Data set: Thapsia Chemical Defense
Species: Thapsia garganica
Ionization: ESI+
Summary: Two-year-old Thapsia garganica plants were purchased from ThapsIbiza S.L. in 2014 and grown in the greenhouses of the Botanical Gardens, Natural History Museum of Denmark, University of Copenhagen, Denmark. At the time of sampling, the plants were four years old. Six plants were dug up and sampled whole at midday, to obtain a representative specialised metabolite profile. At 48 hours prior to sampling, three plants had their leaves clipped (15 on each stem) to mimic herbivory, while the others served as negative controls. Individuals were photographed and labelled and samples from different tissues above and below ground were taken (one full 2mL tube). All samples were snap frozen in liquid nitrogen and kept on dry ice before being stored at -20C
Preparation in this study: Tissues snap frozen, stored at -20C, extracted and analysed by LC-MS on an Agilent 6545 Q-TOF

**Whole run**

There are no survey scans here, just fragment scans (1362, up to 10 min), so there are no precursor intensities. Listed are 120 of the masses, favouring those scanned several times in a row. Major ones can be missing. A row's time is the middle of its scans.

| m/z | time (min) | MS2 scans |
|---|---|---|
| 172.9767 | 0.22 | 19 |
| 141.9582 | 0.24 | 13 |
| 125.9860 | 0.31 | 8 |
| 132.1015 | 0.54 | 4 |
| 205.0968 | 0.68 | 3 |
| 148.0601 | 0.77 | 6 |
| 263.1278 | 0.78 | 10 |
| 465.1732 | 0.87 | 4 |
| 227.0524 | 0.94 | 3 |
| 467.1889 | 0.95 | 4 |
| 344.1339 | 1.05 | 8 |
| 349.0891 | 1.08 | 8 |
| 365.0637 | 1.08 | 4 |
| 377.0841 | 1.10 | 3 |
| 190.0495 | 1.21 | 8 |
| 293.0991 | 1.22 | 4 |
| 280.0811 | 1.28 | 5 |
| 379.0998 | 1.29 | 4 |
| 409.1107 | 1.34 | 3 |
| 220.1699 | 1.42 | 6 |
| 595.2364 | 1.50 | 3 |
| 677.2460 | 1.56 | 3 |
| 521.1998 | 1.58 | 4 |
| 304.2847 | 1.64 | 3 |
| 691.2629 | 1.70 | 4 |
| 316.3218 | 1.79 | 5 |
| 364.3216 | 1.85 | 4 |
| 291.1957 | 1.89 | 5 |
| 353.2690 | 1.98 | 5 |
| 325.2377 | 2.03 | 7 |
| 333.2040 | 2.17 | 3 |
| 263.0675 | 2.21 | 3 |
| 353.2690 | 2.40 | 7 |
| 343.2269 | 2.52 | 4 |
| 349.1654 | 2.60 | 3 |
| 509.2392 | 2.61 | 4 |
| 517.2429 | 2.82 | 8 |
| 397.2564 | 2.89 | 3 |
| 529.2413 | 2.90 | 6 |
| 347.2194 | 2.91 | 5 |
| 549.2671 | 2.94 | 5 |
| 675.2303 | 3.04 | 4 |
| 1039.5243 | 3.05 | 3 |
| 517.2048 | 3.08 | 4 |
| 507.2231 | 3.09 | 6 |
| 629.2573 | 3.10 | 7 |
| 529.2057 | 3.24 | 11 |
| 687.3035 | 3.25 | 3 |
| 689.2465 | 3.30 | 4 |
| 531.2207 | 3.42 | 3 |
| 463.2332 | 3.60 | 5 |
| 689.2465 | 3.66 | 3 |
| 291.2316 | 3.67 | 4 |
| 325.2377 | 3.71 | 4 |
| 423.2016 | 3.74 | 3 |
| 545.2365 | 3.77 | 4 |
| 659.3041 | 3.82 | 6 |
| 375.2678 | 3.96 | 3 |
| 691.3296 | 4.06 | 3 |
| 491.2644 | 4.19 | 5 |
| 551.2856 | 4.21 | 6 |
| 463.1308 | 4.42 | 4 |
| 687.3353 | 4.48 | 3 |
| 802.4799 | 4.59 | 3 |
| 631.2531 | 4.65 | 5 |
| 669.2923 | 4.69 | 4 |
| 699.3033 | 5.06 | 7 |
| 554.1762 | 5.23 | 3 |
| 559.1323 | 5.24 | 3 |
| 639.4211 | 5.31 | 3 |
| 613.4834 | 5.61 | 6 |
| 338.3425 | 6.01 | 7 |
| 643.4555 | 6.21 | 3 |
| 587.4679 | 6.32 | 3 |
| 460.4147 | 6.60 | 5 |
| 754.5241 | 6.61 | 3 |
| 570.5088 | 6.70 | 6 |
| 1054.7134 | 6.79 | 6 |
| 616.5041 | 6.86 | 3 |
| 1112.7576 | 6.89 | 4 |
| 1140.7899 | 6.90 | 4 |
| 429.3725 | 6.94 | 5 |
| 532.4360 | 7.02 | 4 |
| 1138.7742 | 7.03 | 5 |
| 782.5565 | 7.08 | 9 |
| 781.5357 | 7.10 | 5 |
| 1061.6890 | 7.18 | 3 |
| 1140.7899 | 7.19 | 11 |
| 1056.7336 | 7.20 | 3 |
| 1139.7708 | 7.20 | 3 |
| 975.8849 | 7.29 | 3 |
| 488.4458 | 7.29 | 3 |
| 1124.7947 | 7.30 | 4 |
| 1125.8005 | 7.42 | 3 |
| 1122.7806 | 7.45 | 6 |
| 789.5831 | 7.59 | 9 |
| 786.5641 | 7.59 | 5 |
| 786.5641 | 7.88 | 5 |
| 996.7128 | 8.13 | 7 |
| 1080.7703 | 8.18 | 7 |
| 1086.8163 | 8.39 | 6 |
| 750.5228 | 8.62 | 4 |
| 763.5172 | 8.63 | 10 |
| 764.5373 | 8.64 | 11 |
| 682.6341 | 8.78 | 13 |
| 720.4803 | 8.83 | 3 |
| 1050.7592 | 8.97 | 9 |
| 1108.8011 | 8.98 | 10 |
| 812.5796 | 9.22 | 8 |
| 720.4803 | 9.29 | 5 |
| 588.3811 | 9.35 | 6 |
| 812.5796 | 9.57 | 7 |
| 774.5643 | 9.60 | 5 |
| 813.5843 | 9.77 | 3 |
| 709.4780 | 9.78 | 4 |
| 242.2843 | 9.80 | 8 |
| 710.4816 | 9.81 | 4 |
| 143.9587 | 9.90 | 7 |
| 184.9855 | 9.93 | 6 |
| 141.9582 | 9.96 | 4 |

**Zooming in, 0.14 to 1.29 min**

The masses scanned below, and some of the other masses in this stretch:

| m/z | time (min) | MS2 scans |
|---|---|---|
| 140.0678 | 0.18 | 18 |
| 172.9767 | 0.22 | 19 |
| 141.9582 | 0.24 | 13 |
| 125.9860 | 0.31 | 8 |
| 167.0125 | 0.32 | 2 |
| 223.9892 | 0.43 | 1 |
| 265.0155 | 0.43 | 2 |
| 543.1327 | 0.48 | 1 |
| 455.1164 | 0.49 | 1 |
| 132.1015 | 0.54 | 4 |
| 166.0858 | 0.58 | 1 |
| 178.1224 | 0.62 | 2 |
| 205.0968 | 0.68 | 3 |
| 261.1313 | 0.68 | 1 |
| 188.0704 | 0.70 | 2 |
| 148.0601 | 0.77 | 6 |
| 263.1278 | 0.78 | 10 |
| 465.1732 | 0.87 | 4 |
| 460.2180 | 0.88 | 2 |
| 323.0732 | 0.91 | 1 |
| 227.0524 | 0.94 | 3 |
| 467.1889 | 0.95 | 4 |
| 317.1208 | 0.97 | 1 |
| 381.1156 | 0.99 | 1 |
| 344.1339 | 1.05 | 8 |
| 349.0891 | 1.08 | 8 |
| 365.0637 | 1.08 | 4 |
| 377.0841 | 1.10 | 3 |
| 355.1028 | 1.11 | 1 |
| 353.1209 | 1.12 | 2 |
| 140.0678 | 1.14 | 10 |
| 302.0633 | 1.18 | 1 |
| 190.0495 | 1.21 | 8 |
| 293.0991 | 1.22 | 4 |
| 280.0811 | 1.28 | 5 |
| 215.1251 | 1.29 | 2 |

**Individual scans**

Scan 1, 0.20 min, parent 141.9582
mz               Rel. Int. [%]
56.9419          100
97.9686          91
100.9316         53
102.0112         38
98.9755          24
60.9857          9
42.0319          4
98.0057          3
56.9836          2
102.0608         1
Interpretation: Likely inorganic or metal-containing ion. (p = 0.80)

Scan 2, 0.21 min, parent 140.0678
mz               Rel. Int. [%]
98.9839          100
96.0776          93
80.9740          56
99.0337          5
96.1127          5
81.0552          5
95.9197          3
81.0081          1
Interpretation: Best ion formula, uncertain: C5H11NNaO2+. A better scan would help confirm this. Some main peaks are unassigned, so the spectrum may be mixed.

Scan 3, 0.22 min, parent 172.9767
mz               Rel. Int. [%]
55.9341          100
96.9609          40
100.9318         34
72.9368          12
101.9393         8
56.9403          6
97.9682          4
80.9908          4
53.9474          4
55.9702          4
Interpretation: Likely inorganic or metal-containing ion. (p = 0.80)

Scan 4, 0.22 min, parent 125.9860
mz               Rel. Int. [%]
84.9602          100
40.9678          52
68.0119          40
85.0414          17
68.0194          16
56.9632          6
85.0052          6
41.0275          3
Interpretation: Likely inorganic or metal-containing ion. (p = 0.80)

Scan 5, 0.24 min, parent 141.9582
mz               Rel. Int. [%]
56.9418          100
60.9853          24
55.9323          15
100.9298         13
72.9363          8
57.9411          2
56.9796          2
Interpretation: Likely inorganic or metal-containing ion. (p = 0.80)

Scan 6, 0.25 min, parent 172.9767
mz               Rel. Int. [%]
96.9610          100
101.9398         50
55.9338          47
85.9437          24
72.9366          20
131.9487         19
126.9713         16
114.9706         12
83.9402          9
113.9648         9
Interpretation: Likely inorganic or metal-containing ion. (p = 0.80)

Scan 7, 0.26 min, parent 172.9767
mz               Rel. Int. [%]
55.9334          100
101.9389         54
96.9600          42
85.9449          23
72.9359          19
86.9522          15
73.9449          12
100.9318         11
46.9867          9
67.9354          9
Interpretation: Likely inorganic or metal-containing ion. (p = 0.80)

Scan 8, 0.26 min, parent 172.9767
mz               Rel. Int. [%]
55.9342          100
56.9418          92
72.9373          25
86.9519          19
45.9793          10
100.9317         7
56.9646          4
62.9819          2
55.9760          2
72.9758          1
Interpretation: Likely inorganic or metal-containing ion. (p = 0.80)

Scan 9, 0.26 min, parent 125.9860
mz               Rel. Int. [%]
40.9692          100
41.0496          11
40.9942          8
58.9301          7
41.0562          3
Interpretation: Likely inorganic or metal-containing ion. A better scan would help confirm this. (p = 0.64)

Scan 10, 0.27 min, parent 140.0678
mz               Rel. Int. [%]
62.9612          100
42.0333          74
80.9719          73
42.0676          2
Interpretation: Likely inorganic or metal-containing ion. A better scan would help confirm this. (p = 0.75)

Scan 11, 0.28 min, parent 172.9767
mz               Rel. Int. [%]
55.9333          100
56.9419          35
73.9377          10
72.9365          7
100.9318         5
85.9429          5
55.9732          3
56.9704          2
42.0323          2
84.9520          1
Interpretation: Likely inorganic or metal-containing ion. (p = 0.80)

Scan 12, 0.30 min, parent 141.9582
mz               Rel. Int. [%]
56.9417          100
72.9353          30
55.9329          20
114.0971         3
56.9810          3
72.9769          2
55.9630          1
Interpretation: Likely inorganic or metal-containing ion. (p = 0.80)

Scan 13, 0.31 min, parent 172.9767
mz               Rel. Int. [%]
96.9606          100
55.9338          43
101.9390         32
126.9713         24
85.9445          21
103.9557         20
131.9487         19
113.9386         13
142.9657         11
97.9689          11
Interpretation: Likely inorganic or metal-containing ion. (p = 0.80)

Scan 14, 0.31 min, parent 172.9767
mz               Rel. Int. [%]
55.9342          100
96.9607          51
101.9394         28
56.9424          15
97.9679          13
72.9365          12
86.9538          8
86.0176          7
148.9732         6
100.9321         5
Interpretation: Likely inorganic or metal-containing ion. (p = 0.80)

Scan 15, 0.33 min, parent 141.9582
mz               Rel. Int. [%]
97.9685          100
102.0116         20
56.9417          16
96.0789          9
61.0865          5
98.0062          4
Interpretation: Likely inorganic or metal-containing ion. A better scan would help confirm this. (p = 0.78)

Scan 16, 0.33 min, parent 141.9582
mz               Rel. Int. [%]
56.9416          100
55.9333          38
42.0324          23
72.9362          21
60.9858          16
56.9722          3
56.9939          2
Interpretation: Likely inorganic or metal-containing ion. (p = 0.80)

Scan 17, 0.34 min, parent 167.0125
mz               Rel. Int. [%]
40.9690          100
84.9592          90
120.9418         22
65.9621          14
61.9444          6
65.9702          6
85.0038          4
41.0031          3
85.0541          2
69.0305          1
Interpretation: Likely inorganic or metal-containing ion. A better scan would help confirm this. (p = 0.77)

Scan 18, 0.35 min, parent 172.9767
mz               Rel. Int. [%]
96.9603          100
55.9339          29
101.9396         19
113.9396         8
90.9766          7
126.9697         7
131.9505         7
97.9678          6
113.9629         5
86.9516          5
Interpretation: Likely inorganic or metal-containing ion. (p = 0.80)

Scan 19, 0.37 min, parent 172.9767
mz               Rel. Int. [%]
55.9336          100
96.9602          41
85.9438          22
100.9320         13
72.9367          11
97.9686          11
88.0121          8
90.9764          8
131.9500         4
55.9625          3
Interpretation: Likely inorganic or metal-containing ion. (p = 0.80)

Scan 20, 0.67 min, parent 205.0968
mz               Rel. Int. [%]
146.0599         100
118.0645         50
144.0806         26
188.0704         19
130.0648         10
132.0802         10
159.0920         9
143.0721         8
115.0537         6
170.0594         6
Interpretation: Level 2: Tryptophan | C11H12N2O2 | [M+H]+ | NC(Cc1c[nH]c2ccccc12)C(=O)O.
Peaks:
- 115.0537: C9H7+
- 118.0645: C8H8N+ (piece *c1c[nH]c2ccccc12)
- 130.0648: C9H8N+ indolylmethyl (quinolinium)
- 132.0802: C9H10N+ (piece *Cc1c[nH]c2ccccc12)
- 144.0806: C10H10N+
- 146.0599: C9H8NO+
- 159.0920: C10H11N2+ tryptophan immonium
- 170.0594: C11H8NO+
- 188.0704: C11H10NO2+

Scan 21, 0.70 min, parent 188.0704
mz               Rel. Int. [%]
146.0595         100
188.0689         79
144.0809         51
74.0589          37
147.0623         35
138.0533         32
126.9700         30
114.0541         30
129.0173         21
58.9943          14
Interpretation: Elutes with scan 20, and together they fit one molecule, C11H12N2O2, as [M+H]+ there and [M+H-NH3]+ here. That would make the ion C11H10NO2+.

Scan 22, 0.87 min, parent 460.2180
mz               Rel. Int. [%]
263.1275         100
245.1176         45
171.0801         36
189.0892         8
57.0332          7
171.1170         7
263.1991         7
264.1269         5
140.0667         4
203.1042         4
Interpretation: C21H34NO10+; most likely C21H30O10 as [M+NH4]+. No structure assigned. (p = 0.94).
Peaks:
- 57.0332: C3H5O+
- 171.0801: C12H11O+
- 171.1170: C13H15+
- 189.0892: C12H13O2+
- 245.1176: C15H17O3+
- 263.1275: C15H19O4+
- 263.1991: C17H27O2+

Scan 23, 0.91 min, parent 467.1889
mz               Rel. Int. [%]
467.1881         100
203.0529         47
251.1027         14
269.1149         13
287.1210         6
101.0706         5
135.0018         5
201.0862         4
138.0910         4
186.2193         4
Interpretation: Best ion formula, uncertain: C21H32NaO10+. A better scan would help confirm this. (p = 0.77).
Peaks:
- 203.0529: C6H12NaO6+
- 269.1149: C15H18NaO3+
- 467.1881: C21H32NaO10+ (precursor)

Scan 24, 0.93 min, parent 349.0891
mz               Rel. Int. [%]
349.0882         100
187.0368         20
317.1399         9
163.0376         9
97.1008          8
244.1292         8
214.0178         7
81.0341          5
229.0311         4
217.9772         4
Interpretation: Best ion formula, uncertain: C15H18NaO8+. (p = 0.61).
Structure candidates for C15H18O8 [M+Na]+, most likely first:
- Coumaroyl Hexoside, O=C(C=Cc1ccc(O)cc1)OC1OC(CO)C(O)C(O)C1O 13%
- O=C(C=Cc1ccccc1O)OC1OC(CO)C(O)C(O)C1O 6%
- something else 81%
Peaks:
- 81.0341: C5H5O+
- 97.1008: C7H13+
- 163.0376: C9H7O3+
- 187.0368: C9H8NaO3+
- 229.0311: C7H10NaO7+
- 349.0882: C15H18NaO8+ (precursor)

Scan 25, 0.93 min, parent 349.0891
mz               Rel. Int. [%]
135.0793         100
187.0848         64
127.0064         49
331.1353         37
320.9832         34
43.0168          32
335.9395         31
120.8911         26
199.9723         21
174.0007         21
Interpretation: Best ion formula, uncertain: C15H18NaO8+. A better scan would help confirm this. Some main peaks are unassigned, so the spectrum may be mixed.

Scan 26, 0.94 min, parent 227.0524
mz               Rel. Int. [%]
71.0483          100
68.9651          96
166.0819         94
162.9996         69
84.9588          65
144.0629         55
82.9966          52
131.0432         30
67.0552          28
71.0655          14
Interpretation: Best ion formula, uncertain: C8H12NaO6+. A better scan would help confirm this.

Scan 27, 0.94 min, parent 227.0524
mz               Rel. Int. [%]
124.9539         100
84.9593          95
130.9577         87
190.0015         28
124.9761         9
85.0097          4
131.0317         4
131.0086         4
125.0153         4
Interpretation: Best ion formula, uncertain: C8H12NaO6+. A better scan would help confirm this. Some main peaks are unassigned, so the spectrum may be mixed.

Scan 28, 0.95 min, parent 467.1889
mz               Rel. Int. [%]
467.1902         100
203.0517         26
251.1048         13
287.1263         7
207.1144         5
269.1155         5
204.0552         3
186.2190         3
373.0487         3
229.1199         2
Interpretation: C21H32NaO10+; most likely C21H32O10 as [M+Na]+. No structure assigned. (p = 0.92).
Peaks:
- 203.0517: C6H12NaO6+
- 229.1199: C13H18NaO2+
- 269.1155: C15H18NaO3+
- 287.1263: C15H20NaO4+
- 467.1902: C21H32NaO10+ (precursor)

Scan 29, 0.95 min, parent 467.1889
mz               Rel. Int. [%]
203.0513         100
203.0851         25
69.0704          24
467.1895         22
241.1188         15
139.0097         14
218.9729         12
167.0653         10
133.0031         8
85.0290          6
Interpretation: Best ion formula, uncertain: C21H32NaO10+. A better scan would help confirm this. (p = 0.85).
Peaks:
- 69.0704: C5H9+
- 85.0290: C4H5O2+
- 203.0513: C6H12NaO6+
- 203.0851: C16H11+
- 241.1188: C14H18NaO2+
- 467.1895: C21H32NaO10+ (precursor)

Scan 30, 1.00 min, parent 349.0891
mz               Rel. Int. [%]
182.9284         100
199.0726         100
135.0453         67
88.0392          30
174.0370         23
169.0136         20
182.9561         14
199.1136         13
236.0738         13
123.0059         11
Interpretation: Best ion formula, uncertain: C15H18NaO8+. A better scan would help confirm this.

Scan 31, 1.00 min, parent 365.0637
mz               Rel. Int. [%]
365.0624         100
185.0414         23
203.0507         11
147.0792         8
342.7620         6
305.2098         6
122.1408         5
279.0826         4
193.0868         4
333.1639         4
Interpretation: Composition C15H18KO8+; not identified further. This ion alone may not settle the call.

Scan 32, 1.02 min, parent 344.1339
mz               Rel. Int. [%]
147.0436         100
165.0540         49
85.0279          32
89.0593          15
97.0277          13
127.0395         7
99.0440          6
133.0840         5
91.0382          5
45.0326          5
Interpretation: C15H22NO8+; most likely C15H18O8 as [M+NH4]+. No structure assigned. (p = 0.96). Likely class: Organooxygen compounds.
Peaks:
- 45.0326: C2H5O+
- 85.0279: C4H5O2+
- 89.0593: C4H9O2+
- 91.0382: C3H7O3+
- 97.0277: C5H5O2+
- 99.0440: C5H7O2+
- 127.0395: C6H7O3+
- 147.0436: C9H7O2+
- 165.0540: C9H9O3+

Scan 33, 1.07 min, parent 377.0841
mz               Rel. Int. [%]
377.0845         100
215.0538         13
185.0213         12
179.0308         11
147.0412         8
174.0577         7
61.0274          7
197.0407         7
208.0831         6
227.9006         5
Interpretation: Tentatively Chlorogenic Acid, O=C(C=Cc1ccc(O)c(O)c1)OC1CC(O)(C(=O)O)CC(O)C1O or a related isomer (C16H18O9, [M+Na]+). (p = 0.60).
Structure candidates for C16H18O9 [M+Na]+, most likely first:
- Chlorogenic Acid, O=C(C=Cc1ccc(O)c(O)c1)OC1CC(O)(C(=O)O)CC(O)C1O 19%
- something else 81%
Peaks:
- 61.0274: C2H5O2+
- 147.0412: C7H8NaO2+
- 179.0308: C7H8NaO4+
- 185.0213: C9H6NaO3+
- 197.0407: C7H10NaO5+
- 215.0538: C9H11O6+
- 377.0845: C16H18NaO9+ (precursor)

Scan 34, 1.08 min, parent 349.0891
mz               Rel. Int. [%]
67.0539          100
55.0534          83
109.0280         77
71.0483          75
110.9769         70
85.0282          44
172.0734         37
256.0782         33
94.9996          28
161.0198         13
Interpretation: Elutes with scan 32, and the two masses fit one molecule, C15H18O8, as [M+NH4]+ there and [M+Na]+ here. So this ion is probably C15H18NaO8+.
Structure candidates for C15H18O8 [M+Na]+, most likely first:
- O=C(O)C=Cc1ccccc1OC1OC(CO)C(O)C(O)C1O 29%
- O=C(C=Cc1ccccc1O)OC1OC(CO)C(O)C(O)C1O 3%
- O=CC=Cc1ccc(O)c(OC2OC(CO)C(O)C(O)C2O)c1 3%
- something else 65%
Peaks:
- 55.0534: C4H7+
- 67.0539: C5H7+
- 71.0483: C4H7O+
- 85.0282: C4H5O2+
- 109.0280: C6H5O2+
- 161.0198: C7H6NaO3+

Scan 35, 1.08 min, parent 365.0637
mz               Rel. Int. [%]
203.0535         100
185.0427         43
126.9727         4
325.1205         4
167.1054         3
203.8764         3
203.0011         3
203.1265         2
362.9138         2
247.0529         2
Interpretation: Elutes with scan 32, and together they fit one molecule, C15H18O8, as [M+NH4]+ there and [M+K]+ here. That would make the ion C15H18KO8+.
Peaks:
- 185.0427: C8H9O5+
- 203.0535: C8H11O6+

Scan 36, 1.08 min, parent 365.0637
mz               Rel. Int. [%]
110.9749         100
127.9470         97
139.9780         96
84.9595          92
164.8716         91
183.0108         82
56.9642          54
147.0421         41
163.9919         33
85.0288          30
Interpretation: Appears at about the same time as scan 32, and together they fit one molecule, C15H18O8, as [M+NH4]+ there and [M+K]+ here. That would make the ion C15H18KO8+.

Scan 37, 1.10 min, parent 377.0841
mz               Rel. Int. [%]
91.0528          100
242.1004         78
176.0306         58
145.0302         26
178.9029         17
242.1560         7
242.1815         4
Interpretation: Tentatively Chlorogenic Acid, O=C(C=Cc1ccc(O)c(O)c1)OC1CC(O)(C(=O)O)CC(O)C1O or a related isomer (C16H18O9, [M+Na]+). A better scan would help confirm this. (p = 0.60).
Structure candidates for C16H18O9 [M+Na]+, most likely first:
- Chlorogenic Acid, O=C(C=Cc1ccc(O)c(O)c1)OC1CC(O)(C(=O)O)CC(O)C1O 14%
- O=C(C=Cc1ccc(O)c(O)c1)OC1CC(O)CC(O)(C(=O)O)C1O 5%
- O=C(C=Cc1ccc(O)c(O)c1)OC1CC(O)C(C(=O)O)C(O)C1O 3%
- O=C(C=Cc1ccc(O)c(O)c1)OC1CC(O)C(O)C(C(=O)O)C1O 3%
- O=C(C=Cc1ccc(O)c(O)c1)OC1CC(O)C(O)CC1(O)C(=O)O 3%
- something else 72%

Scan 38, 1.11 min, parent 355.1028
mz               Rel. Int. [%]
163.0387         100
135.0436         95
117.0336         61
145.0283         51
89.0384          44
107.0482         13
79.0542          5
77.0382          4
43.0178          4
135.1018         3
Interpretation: Elutes with scan 33, and together they fit one molecule, C16H18O9, as [M+Na]+ there and [M+H]+ here. [M+H]+, C16H18O9, O=C(C=Cc1ccc(O)c(O)c1)OC1CC(O)(C(=O)O)CC(O)C1O, Chlorogenic Acid [level 2] Alternative with the same formula: Cryptochlorogenic acid (O=C(C=Cc1ccc(O)c(O)c1)OC1C(O)CC(O)(C(=O)O)CC1O).
Peaks:
- 77.0382: C6H5+
- 79.0542: C6H7+
- 89.0384: C7H5+
- 107.0482: C7H7O+
- 117.0336: C8H5O+
- 135.0436: C8H7O2+
- 145.0283: C9H5O2+
- 163.0387: C9H7O3+

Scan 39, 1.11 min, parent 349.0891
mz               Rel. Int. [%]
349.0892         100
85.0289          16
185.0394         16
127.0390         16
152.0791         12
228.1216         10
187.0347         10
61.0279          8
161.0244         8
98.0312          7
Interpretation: Comes out with scan 32, and the two masses fit one molecule, C15H18O8, as [M+NH4]+ there and [M+Na]+ here. The ion is then C15H18NaO8+.
Structure candidates for C15H18O8 [M+Na]+, most likely first:
- O=C(O)C=Cc1ccc(OC2OC(CO)C(O)C(O)C2O)cc1 20%
- Coumaroyl Hexoside, O=C(C=Cc1ccc(O)cc1)OC1OC(CO)C(O)C(O)C1O 9%
- O=C(C=C(O)c1ccccc1)OC1OC(CO)C(O)C(O)C1O 4%
- something else 67%
Peaks:
- 61.0279: C2H5O2+
- 85.0289: C4H5O2+
- 127.0390: C6H7O3+
- 187.0347: C9H8NaO3+
- 349.0892: C15H18NaO8+ (precursor)

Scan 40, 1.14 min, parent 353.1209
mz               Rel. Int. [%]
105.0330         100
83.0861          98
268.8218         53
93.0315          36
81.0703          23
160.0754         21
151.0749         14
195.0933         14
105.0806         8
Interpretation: Small ions: 83.0861 C6H11+, 81.0703 C6H9+.

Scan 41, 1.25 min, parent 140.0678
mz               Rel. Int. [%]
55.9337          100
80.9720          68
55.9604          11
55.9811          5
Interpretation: Best ion formula, uncertain: C3H6N7+. Some main peaks are unassigned, so the spectrum may be mixed.

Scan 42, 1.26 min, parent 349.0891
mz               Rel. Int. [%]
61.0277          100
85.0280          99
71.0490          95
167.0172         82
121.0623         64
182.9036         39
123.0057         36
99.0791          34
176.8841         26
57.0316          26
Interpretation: This mass peaks at the same time as that of scan 32, and the two masses fit one molecule, C15H18O8, as [M+NH4]+ there and [M+Na]+ here. So this ion is probably C15H18NaO8+.
Structure candidates for C15H18O8 [M+Na]+, most likely first:
- O=C(O)C=Cc1ccccc1OC1OC(CO)C(O)C(O)C1O 9%
- Coumaroyl Hexoside, O=C(C=Cc1ccc(O)cc1)OC1OC(CO)C(O)C(O)C1O 4%
- something else 87%
Peaks:
- 61.0277: C2H5O2+
- 71.0490: C4H7O+
- 85.0280: C4H5O2+
- 99.0791: C6H11O+
- 121.0623: C6H10NaO+
- 123.0057: C4H4NaO3+
- 167.0172: C4H7O7+

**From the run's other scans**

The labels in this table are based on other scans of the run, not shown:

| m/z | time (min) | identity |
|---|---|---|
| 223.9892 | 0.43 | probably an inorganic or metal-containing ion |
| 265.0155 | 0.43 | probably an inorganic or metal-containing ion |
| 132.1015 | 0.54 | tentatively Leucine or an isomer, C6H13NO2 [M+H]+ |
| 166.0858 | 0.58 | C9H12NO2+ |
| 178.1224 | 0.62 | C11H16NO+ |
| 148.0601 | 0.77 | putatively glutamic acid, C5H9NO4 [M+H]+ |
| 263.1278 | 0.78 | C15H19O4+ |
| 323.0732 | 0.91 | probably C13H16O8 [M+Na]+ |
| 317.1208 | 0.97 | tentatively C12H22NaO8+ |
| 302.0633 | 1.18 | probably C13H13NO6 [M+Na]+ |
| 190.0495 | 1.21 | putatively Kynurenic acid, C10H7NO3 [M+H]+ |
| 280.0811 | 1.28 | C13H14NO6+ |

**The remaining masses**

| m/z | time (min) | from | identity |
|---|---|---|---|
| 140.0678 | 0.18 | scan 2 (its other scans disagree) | tentatively C5H11NNaO2+ (the spectrum may be mixed) |
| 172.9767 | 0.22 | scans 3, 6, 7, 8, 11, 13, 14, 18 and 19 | probably an inorganic or metal-containing ion |
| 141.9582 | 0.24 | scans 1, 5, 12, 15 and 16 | probably an inorganic or metal-containing ion |
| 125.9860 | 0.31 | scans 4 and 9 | probably an inorganic or metal-containing ion |
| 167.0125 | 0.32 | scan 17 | probably an inorganic or metal-containing ion |
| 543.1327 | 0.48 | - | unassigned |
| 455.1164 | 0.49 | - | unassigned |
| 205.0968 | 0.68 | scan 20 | putatively Tryptophan, C11H12N2O2 [M+H]+ |
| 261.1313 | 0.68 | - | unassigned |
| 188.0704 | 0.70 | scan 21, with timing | probably [M+H-NH3]+ of the molecule that gives 205.0968 (putatively Tryptophan) |
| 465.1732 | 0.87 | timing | probably [M+Na]+ of the molecule that gives 460.2180 (C21H30O10) |
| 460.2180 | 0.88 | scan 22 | probably C21H30O10 [M+NH4]+ |
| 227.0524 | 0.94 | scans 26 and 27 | tentatively C8H12NaO6+ |
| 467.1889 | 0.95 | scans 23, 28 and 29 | probably C21H32O10 [M+Na]+ |
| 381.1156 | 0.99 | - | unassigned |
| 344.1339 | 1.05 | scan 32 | probably C15H18O8 [M+NH4]+ |
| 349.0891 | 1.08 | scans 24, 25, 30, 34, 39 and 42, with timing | probably [M+Na]+ of the molecule that gives 344.1339 (C15H18O8) |
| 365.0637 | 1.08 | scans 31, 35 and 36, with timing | probably [M+K]+ of the molecule that gives 344.1339 (C15H18O8) |
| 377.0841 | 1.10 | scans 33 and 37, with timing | probably [M+Na]+ of the molecule that gives 355.1028 (putatively Chlorogenic Acid or an isomer) |
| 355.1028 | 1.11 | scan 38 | putatively Chlorogenic Acid or an isomer, C16H18O9 [M+H]+ |
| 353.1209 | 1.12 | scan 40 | unassigned |
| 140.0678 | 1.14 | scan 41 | tentatively C3H6N7+ (the spectrum may be mixed) |
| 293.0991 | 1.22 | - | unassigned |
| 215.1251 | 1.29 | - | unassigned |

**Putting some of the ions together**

- At 0.68 min, 2 masses probably come from one molecule, putatively Tryptophan (C11H12N2O2): 205.0968 [M+H]+ and 188.0704 [M+H-NH3]+.
- At 0.88 min, 2 masses probably come from one molecule, C21H30O10: 460.2180 [M+NH4]+ and 465.1732 [M+Na]+.
- At 1.05 min, 3 masses probably come from one molecule, C15H18O8: 344.1339 [M+NH4]+, 349.0891 [M+Na]+ and 365.0637 [M+K]+.
- At 1.11 min, 2 masses probably come from one molecule, putatively Chlorogenic Acid or an isomer (C16H18O9): 355.1028 [M+H]+ and 377.0841 [M+Na]+.